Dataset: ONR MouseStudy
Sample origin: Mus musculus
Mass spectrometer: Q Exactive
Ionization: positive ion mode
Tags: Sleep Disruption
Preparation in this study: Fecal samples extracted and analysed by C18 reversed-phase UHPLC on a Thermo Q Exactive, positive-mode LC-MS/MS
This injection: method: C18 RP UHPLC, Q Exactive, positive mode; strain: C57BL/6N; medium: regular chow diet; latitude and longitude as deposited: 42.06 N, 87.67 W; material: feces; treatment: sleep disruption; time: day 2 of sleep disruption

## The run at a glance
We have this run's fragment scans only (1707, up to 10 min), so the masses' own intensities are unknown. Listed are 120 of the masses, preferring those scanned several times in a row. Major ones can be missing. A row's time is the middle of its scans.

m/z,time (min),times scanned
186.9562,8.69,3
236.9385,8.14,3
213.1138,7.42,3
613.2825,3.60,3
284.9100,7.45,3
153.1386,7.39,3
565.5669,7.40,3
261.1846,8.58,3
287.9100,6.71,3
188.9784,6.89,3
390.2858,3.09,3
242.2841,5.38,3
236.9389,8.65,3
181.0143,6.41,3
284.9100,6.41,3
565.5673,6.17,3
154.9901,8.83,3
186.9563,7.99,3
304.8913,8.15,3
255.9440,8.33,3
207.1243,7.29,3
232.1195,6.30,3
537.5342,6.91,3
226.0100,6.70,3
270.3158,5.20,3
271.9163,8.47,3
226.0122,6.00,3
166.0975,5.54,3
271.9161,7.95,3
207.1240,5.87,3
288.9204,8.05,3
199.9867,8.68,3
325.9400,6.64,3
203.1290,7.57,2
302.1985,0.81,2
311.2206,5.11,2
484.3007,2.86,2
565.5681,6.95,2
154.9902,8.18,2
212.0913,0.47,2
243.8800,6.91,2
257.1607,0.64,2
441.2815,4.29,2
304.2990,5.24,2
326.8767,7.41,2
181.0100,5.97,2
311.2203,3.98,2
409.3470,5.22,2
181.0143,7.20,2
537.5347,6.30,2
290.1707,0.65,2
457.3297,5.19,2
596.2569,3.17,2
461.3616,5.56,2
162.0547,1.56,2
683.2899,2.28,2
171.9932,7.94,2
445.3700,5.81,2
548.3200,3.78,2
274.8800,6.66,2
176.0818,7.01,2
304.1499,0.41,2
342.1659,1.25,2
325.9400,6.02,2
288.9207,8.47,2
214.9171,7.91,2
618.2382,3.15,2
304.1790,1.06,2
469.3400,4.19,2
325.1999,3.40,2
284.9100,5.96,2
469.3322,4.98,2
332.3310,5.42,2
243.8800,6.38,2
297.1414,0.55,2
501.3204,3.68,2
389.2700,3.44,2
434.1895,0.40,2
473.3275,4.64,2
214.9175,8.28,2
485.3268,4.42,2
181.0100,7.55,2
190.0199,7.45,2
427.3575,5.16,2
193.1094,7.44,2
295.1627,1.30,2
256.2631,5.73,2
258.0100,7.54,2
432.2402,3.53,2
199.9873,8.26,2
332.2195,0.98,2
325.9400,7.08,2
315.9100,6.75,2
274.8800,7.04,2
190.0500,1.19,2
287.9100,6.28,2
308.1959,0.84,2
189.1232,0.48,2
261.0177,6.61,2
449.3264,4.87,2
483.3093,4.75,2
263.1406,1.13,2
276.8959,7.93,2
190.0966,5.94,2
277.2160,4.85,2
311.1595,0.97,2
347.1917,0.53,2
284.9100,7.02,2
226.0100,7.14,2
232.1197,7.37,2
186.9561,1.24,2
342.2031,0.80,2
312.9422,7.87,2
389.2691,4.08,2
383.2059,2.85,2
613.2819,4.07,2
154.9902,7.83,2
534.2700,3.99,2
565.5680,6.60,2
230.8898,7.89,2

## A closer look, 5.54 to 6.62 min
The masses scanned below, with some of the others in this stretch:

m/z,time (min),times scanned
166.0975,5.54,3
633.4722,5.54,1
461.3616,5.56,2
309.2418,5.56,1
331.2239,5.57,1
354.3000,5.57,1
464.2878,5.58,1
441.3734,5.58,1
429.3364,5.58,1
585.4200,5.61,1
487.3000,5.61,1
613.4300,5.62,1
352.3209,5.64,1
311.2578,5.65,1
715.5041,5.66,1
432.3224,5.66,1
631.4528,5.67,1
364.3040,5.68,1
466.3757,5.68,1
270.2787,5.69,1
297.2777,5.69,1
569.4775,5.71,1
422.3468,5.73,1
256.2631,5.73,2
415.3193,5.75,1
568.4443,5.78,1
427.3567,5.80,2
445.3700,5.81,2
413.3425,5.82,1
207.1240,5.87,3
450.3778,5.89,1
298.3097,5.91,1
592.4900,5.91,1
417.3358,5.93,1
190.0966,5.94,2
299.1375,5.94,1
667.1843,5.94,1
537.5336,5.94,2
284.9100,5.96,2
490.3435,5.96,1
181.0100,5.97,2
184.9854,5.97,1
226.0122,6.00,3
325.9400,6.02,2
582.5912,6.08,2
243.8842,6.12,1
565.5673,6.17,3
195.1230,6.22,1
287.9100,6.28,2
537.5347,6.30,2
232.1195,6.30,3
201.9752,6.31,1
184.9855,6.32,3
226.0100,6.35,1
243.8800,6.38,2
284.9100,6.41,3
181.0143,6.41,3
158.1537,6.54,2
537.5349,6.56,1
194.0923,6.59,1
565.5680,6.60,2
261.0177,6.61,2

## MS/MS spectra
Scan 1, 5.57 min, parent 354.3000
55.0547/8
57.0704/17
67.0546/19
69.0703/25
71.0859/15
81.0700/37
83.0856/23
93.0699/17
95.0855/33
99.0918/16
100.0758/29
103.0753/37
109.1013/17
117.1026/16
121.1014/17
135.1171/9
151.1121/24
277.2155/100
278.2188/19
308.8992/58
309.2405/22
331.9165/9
Ion formula C21H40NO3+; adduct and structure open. Confidence 0.92.
Peak assignments: 309.2405: C19H33O3+ (loss of C2H7N); 277.2155: C18H29O2+; 151.1121: C10H15O+; 135.1171: C10H15+; 121.1014: C9H13+; 109.1013: C8H13+; 103.0753: C5H11O2+; 100.0758: C5H10NO+; 95.0855: C7H11+; 93.0699: C7H9+; 83.0856: C6H11+; 81.0700: C6H9+; 71.0859: C5H11+; 69.0703: C5H9+; 67.0546: C5H7+; 57.0704: C4H9+; 55.0547: C4H7+

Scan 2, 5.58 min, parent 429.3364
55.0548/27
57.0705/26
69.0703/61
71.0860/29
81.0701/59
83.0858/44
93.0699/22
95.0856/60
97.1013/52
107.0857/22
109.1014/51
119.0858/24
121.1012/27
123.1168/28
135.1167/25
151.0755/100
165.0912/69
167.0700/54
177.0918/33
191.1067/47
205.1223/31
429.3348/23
Ion formula C28H45O3+; adduct and structure open. Confidence 0.99.
Peak assignments: 429.3348: C28H45O3+ (precursor); 205.1223: C13H17O2+; 191.1067: C12H15O2+; 177.0918: C11H13O2+; 167.0700: C9H11O3+; 165.0912: C10H13O2+; 151.0755: C9H11O2+; 135.1167: C10H15+; 123.1168: C9H15+; 121.1012: C9H13+; 119.0858: C9H11+; 109.1014: C8H13+; 107.0857: C8H11+; 97.1013: C7H13+; 95.0856: C7H11+; 93.0699: C7H9+; 83.0858: C6H11+; 81.0701: C6H9+; 71.0860: C5H11+; 69.0703: C5H9+; 57.0705: C4H9+; 55.0548: C4H7+

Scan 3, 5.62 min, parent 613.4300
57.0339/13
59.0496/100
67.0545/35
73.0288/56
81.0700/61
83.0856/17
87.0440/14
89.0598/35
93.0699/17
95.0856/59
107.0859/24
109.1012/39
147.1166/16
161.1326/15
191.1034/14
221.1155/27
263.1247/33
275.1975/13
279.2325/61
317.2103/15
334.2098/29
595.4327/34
Small ions: 161.1326 C12H17+, 147.1166 C11H15+, 109.1012 C8H13+, 107.0859 C8H11+, 95.0856 C7H11+, 93.0699 C7H9+, 89.0598 C4H9O2+, 87.0440 C4H7O2+, 83.0856 C6H11+, 81.0700 C6H9+, 73.0288 C3H5O2+, 67.0545 C5H7+, 59.0496 C3H7O+, 57.0339 C3H5O+. Often a marker: 89.0598 (polyethylene glycol unit); isomers are possible. No confident formula. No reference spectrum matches.

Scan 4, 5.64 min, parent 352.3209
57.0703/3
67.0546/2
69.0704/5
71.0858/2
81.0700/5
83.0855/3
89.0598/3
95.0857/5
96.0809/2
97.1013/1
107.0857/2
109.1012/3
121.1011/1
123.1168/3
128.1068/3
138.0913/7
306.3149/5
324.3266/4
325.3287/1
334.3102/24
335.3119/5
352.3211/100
Ion formula C22H42NO2+; adduct and structure open. Confidence 0.98.
Peak assignments: 352.3211: C22H42NO2+ (precursor); 334.3102: C22H40NO+ (loss of H2O); 324.3266: C21H42NO+ (loss of CO); 306.3149: C21H40N+ (loss of CH2O2); 138.0913: C8H12NO+; 128.1068: C7H14NO+; 123.1168: C9H15+; 121.1011: C9H13+; 109.1012: C8H13+; 107.0857: C8H11+; 97.1013: C7H13+; 96.0809: C6H10N+; 95.0857: C7H11+; 83.0855: C6H11+; 81.0700: C6H9+; 71.0858: C5H11+; 69.0704: C5H9+; 67.0546: C5H7+; 57.0703: C4H9+

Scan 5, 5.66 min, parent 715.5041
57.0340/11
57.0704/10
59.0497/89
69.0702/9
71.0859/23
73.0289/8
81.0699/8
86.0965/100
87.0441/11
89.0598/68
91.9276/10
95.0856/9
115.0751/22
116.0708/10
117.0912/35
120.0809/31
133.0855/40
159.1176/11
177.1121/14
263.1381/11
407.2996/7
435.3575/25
Small ions: 159.1176 C12H15+, 120.0809 C8H10N+, 116.0708 C5H10NO2+, 95.0856 C7H11+, 89.0598 C4H9O2+, 87.0441 C4H7O2+, 86.0965 C5H12N+, 81.0699 C6H9+, 73.0289 C3H5O2+, 71.0859 C5H11+, 69.0702 C5H9+, 59.0497 C3H7O+, 57.0704 C4H9+, 57.0340 C3H5O+. Often a marker: 120.0809 (phenylalanine immonium), 89.0598 (polyethylene glycol unit), 86.0965 (leucine or isoleucine immonium); isomers are possible. No confident formula. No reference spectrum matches.

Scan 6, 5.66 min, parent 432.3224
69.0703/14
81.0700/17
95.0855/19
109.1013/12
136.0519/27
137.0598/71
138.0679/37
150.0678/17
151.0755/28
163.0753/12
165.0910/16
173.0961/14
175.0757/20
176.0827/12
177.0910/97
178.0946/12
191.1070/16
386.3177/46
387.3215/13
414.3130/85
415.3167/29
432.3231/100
Level 4: C25H41N3O3 | [M+H]+.
Peak assignments: 432.3231: C25H42N3O3+ (precursor); 414.3130: C25H40N3O2+ (loss of H2O); 386.3177: C24H40N3O+ (loss of CH2O2); 191.1070: C12H15O2+; 177.0910: C11H13O2+; 176.0827: C9H10N3O+; 175.0757: C11H11O2+; 173.0961: C12H13O+; 165.0910: C10H13O2+; 163.0753: C10H11O2+; 151.0755: C9H11O2+; 150.0678: C9H10O2+•; 138.0679: C8H10O2+•; 137.0598: C8H9O2+; 136.0519: C8H8O2+•; 109.1013: C8H13+; 95.0855: C7H11+; 81.0700: C6H9+; 69.0703: C5H9+

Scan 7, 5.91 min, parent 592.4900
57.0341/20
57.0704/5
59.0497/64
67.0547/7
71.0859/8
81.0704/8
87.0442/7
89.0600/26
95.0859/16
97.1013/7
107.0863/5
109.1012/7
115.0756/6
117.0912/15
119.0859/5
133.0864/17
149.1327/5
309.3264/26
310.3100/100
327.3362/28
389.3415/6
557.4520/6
Small ions: 133.0864 C6H13O3+, 109.1012 C8H13+, 97.1013 C7H13+, 95.0859 C7H11+, 89.0600 C4H9O2+, 87.0442 C4H7O2+, 81.0704 C6H9+, 71.0859 C5H11+, 67.0547 C5H7+, 59.0497 C3H7O+, 57.0341 C3H5O+. Often a marker: 133.0864 (polyethylene glycol unit), 89.0600 (polyethylene glycol unit); isomers are possible. No confident formula. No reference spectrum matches.

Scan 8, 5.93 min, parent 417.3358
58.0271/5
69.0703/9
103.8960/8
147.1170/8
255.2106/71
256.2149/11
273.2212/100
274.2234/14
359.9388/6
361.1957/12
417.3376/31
[M+H]+ of C27H44O3; best candidate, uncertain: Tigogenin, CC1CCC2(OC1)OC1CC3C4CCC5CC(O)CCC5(C)C4CCC3(C)C1C2C. Confidence 0.54.
Peak assignments: 417.3376: C27H45O3+ (precursor); 273.2212: C19H29O+ (loss of C8H16O2); 255.2106: C19H27+ (loss of C8H18O3); 147.1170: C11H15+; 69.0703: C5H9+
Ranked candidates for C27H44O3 [M+H]+: Tigogenin, CC1CCC2(OC1)OC1CC3C4CCC5CC(O)CCC5(C)C4CCC3(C)C1C2C (54%); CC1CCC2(OC1)OC1CC3C4CCC5CCC(O)CC5(C)C4CCC3(C)C1C2C (9%); CC1=C(CCC(C)CO)OC2CC3C4CCC5CC(O)CCC5(C)C4CCC3(C)C12 (3%); none of these (34%)

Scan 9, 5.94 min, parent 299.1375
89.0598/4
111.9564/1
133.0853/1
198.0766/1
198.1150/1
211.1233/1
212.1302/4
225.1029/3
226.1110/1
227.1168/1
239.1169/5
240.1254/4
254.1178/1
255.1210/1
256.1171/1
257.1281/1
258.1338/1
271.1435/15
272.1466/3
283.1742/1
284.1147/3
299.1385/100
Ion C17H19N2O3+, likely [M+H]+ of C17H18N2O3; structure open. Confidence 0.88.
Peak assignments: 299.1385: C17H19N2O3+ (precursor); 284.1147: C16H16N2O3+•; 271.1435: C16H19N2O2+ (loss of CO); 257.1281: C15H17N2O2+ (loss of C2H2O); 254.1178: C16H16NO2+ (loss of CH3NO); 240.1254: C15H16N2O+•; 239.1169: C15H15N2O+ (loss of C2H4O2); 227.1168: C14H15N2O+ (loss of C3H4O2); 225.1029: C14H13N2O+ (loss of C3H6O2); 212.1302: C14H16N2+•; 211.1233: C14H15N2+ (loss of C3H4O3)

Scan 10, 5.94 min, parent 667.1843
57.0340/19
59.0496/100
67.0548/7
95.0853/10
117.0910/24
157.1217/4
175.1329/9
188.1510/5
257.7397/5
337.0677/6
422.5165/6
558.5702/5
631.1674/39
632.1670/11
Small ions: 95.0853 C7H11+, 67.0548 C5H7+, 59.0496 C3H7O+, 57.0340 C3H5O+. No confident formula. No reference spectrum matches.

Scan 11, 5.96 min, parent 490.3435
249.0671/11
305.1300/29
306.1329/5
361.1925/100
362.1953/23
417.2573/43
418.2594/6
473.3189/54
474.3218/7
Ion formula probably C29H49NO3P+. This scan alone may not settle the call. Confidence 0.76.
Peak assignments: 473.3189: C29H46O3P+ (loss of NH3); 417.2573: C25H38O3P+ (loss of C4H11N); 361.1925: C21H30O3P+ (loss of C8H19N); 305.1300: C17H22O3P+ (loss of C12H27N); 249.0671: C13H14O3P+
Ranked candidates for C29H45O3P [M+NH4]+: bis(2,4-ditert-butylphenyl) methyl phosphite, COP(Oc1ccc(C(C)(C)C)cc1C(C)(C)C)Oc1ccc(C(C)(C)C)cc1C(C)(C)C (29%); CC(C)(C)c1ccc(OP(C)(=O)Oc2ccc(C(C)(C)C)cc2C(C)(C)C)c(C(C)(C)C)c1 (8%); none of these (63%)

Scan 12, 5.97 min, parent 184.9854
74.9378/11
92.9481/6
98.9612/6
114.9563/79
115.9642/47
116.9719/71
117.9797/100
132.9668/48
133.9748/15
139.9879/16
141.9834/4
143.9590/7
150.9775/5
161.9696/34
Likely inorganic or metal-containing ion. Confidence 0.80.

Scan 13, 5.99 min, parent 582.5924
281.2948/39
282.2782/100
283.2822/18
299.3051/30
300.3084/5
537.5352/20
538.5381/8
Likely N-[2-(hexadecanoylamino)ethyl]octadecanamide, CCCCCCCCCCCCCCCCCC(=O)NCCNC(=O)CCCCCCCCCCCCCCC or a close isomer (C36H72N2O2, [M+NH4]+). Confidence 0.72.
Peak assignments: 537.5352: C34H69N2O2+ (loss of C2H7N); 299.3051: C18H39N2O+; 282.2782: C18H36NO+; 281.2948: C18H37N2+

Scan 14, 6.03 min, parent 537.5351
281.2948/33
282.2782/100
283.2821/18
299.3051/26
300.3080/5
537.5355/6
[M+H]+ of C34H68N2O2; a weak lead is N-[2-(hexadecanoylamino)ethyl]hexadecanamide, CCCCCCCCCCCCCCCC(=O)NCCNC(=O)CCCCCCCCCCCCCCC or something close to it. Confidence 0.68. Likely class: Fatty Acyls.
Peak assignments: 537.5355: C34H69N2O2+ (precursor); 299.3051: C18H39N2O+; 282.2782: C18H36NO+; 281.2948: C18H37N2+

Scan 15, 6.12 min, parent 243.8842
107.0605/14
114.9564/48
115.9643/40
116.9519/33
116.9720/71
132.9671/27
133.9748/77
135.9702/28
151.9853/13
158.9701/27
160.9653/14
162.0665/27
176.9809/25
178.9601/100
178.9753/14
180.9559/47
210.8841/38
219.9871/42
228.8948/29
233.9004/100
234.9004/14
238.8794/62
Likely inorganic or metal-containing ion. Confidence 0.80.

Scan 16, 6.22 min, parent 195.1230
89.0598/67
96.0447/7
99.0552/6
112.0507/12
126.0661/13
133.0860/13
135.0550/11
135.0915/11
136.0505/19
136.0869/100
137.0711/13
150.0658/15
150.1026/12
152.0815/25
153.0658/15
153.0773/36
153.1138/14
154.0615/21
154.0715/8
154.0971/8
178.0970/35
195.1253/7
Ion formula probably C9H15N4O+. This ion alone may not settle the call. Confidence 0.53.
Peak assignments: 195.1253: C9H15N4O+ (precursor); 178.0970: C9H12N3O+ (loss of NH3); 154.0971: C7H12N3O+ (loss of C2H3N); 153.1138: C7H13N4+ (loss of C2H2O); 153.0773: C6H9N4O+ (loss of C3H6); 152.0815: C7H10N3O+ (loss of C2H5N); 150.1026: C8H12N3+ (loss of CH3NO); 150.0658: C7H8N3O+ (loss of C2H7N); 137.0711: C7H9N2O+ (loss of C2H6N2); 136.0869: C7H10N3+ (loss of C2H5NO); 136.0505: C6H6N3O+ (loss of C3H9N); 135.0915: C8H11N2+ (loss of CH4N2O); 135.0550: C7H7N2O+ (loss of C2H8N2); 126.0661: C5H8N3O+ (loss of C4H7N); 112.0507: C4H6N3O+ (loss of C5H9N); 99.0552: C4H7N2O+ (loss of C5H8N2); 96.0447: C5H6NO+ (loss of C4H9N3)

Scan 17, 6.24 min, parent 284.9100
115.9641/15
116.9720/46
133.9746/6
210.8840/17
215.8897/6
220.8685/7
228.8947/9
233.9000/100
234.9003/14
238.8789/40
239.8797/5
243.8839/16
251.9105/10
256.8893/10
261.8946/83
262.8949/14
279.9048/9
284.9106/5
Likely inorganic or metal-containing ion. Confidence 0.80.

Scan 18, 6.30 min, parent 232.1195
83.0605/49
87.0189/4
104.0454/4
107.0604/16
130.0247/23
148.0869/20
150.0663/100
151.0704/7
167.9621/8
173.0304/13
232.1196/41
Ion C11H14N5O+, likely [M+H]+ of C11H13N5O; structure open. Confidence 0.84.
Peak assignments: 232.1196: C11H14N5O+ (precursor); 150.0663: C7H8N3O+ (loss of C4H6N2); 148.0869: C8H10N3+ (loss of C3H4N2O); 107.0604: C6H7N2+ (loss of C5H7N3O); 83.0605: C4H7N2+ (loss of C7H7N3O)

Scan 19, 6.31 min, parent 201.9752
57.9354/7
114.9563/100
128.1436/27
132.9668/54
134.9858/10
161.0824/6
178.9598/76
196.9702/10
Likely inorganic or metal-containing ion. Confidence 0.80.

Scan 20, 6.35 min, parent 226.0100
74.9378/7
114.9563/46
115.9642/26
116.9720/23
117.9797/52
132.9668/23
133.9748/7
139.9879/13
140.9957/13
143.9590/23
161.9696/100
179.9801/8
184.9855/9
Likely inorganic or metal-containing ion. Confidence 0.80.

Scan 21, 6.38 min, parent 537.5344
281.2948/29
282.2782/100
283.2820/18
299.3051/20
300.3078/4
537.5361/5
[M+H]+ of C34H68N2O2; a weak lead is N-[2-(hexadecanoylamino)ethyl]hexadecanamide, CCCCCCCCCCCCCCCC(=O)NCCNC(=O)CCCCCCCCCCCCCCC or something close to it. Confidence 0.68.
Peak assignments: 537.5361: C34H69N2O2+ (precursor); 299.3051: C18H39N2O+; 282.2782: C18H36NO+; 281.2948: C18H37N2+

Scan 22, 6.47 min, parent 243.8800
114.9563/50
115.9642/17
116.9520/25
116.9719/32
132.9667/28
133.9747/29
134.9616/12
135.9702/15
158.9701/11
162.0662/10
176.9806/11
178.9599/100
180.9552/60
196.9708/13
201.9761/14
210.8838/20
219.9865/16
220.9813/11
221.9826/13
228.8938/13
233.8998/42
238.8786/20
Likely inorganic or metal-containing ion. Confidence 0.80.

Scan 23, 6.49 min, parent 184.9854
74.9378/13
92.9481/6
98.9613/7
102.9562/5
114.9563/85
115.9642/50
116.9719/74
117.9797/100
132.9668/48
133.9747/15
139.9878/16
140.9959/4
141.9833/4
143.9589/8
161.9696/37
Likely inorganic or metal-containing ion. Confidence 0.80.

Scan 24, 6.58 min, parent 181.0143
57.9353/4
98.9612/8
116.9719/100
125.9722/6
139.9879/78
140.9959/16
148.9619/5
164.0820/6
Likely inorganic or metal-containing ion. Confidence 0.80.

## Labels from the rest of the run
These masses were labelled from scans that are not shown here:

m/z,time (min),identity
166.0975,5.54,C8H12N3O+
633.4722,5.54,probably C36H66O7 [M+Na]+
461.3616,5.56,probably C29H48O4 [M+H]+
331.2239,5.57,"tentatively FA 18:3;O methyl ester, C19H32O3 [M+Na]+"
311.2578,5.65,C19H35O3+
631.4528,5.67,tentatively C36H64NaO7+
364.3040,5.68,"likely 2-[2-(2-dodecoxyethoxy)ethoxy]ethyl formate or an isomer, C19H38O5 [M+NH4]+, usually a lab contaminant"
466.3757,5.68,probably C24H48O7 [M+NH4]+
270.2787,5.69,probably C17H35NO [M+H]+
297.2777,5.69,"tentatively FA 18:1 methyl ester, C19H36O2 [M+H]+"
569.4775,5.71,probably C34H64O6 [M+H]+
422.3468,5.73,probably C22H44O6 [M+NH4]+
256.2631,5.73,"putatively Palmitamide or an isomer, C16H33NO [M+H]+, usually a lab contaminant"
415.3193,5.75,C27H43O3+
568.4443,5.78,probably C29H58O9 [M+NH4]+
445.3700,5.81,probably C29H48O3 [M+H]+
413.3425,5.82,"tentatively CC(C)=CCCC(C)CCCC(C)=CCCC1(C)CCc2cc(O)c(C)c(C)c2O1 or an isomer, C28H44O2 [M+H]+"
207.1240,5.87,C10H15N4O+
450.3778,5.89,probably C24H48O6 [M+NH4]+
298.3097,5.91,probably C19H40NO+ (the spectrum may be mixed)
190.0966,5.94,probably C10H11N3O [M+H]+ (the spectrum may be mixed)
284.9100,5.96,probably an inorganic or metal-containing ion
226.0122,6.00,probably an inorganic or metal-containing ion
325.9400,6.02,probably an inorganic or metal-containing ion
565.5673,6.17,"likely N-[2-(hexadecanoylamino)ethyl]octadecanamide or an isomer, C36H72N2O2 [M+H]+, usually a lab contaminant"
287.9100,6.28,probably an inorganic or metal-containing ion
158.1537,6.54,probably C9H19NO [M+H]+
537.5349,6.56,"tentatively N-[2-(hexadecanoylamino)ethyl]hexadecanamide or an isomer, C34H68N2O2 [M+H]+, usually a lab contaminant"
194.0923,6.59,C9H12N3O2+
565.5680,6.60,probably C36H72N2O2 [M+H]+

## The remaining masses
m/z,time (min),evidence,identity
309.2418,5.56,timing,probably [M+H]+ of the molecule that gives 331.2239 (tentatively FA 18:3;O methyl ester)
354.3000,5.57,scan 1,C21H40NO3+
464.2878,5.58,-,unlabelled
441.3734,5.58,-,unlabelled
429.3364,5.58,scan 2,C28H45O3+
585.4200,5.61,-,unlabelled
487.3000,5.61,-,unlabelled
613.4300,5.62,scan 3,unlabelled
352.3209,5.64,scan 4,C22H42NO2+
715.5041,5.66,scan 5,unlabelled
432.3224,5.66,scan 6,probably C25H41N3O3 [M+H]+
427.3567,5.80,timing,probably [M+H-H2O]+ of the molecule that gives 445.3700 (C29H48O3)
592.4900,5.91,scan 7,unlabelled
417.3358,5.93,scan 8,"tentatively Tigogenin, C27H44O3 [M+H]+"
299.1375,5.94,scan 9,probably C17H18N2O3 [M+H]+
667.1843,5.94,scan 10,unlabelled
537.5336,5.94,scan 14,"tentatively N-[2-(hexadecanoylamino)ethyl]hexadecanamide or an isomer, C34H68N2O2 [M+H]+, usually a lab contaminant"
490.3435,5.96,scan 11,tentatively C29H49NO3P+
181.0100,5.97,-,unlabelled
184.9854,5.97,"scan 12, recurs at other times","probably an inorganic or metal-containing ion (perhaps background, or a peak's tail)"
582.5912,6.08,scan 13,"likely N-[2-(hexadecanoylamino)ethyl]octadecanamide or an isomer, C36H72N2O2 [M+NH4]+, usually a lab contaminant"
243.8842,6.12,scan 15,probably an inorganic or metal-containing ion
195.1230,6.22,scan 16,tentatively C9H15N4O+
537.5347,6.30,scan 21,"tentatively N-[2-(hexadecanoylamino)ethyl]hexadecanamide or an isomer, C34H68N2O2 [M+H]+, usually a lab contaminant"
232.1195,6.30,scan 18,probably C11H13N5O [M+H]+
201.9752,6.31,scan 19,probably an inorganic or metal-containing ion
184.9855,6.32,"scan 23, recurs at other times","probably an inorganic or metal-containing ion (perhaps background, or a peak's tail)"
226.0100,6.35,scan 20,probably an inorganic or metal-containing ion
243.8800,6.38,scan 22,probably an inorganic or metal-containing ion
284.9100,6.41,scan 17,probably an inorganic or metal-containing ion
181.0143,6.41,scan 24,probably an inorganic or metal-containing ion
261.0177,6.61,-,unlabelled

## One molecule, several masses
- At 5.57 min, 2 masses probably come from one molecule, tentatively FA 18:3;O methyl ester (C19H32O3): 331.2239 [M+Na]+ and 309.2418 [M+H]+.
- At 5.81 min, 2 masses probably come from one molecule, C29H48O3: 445.3700 [M+H]+ and 427.3567 [M+H-H2O]+.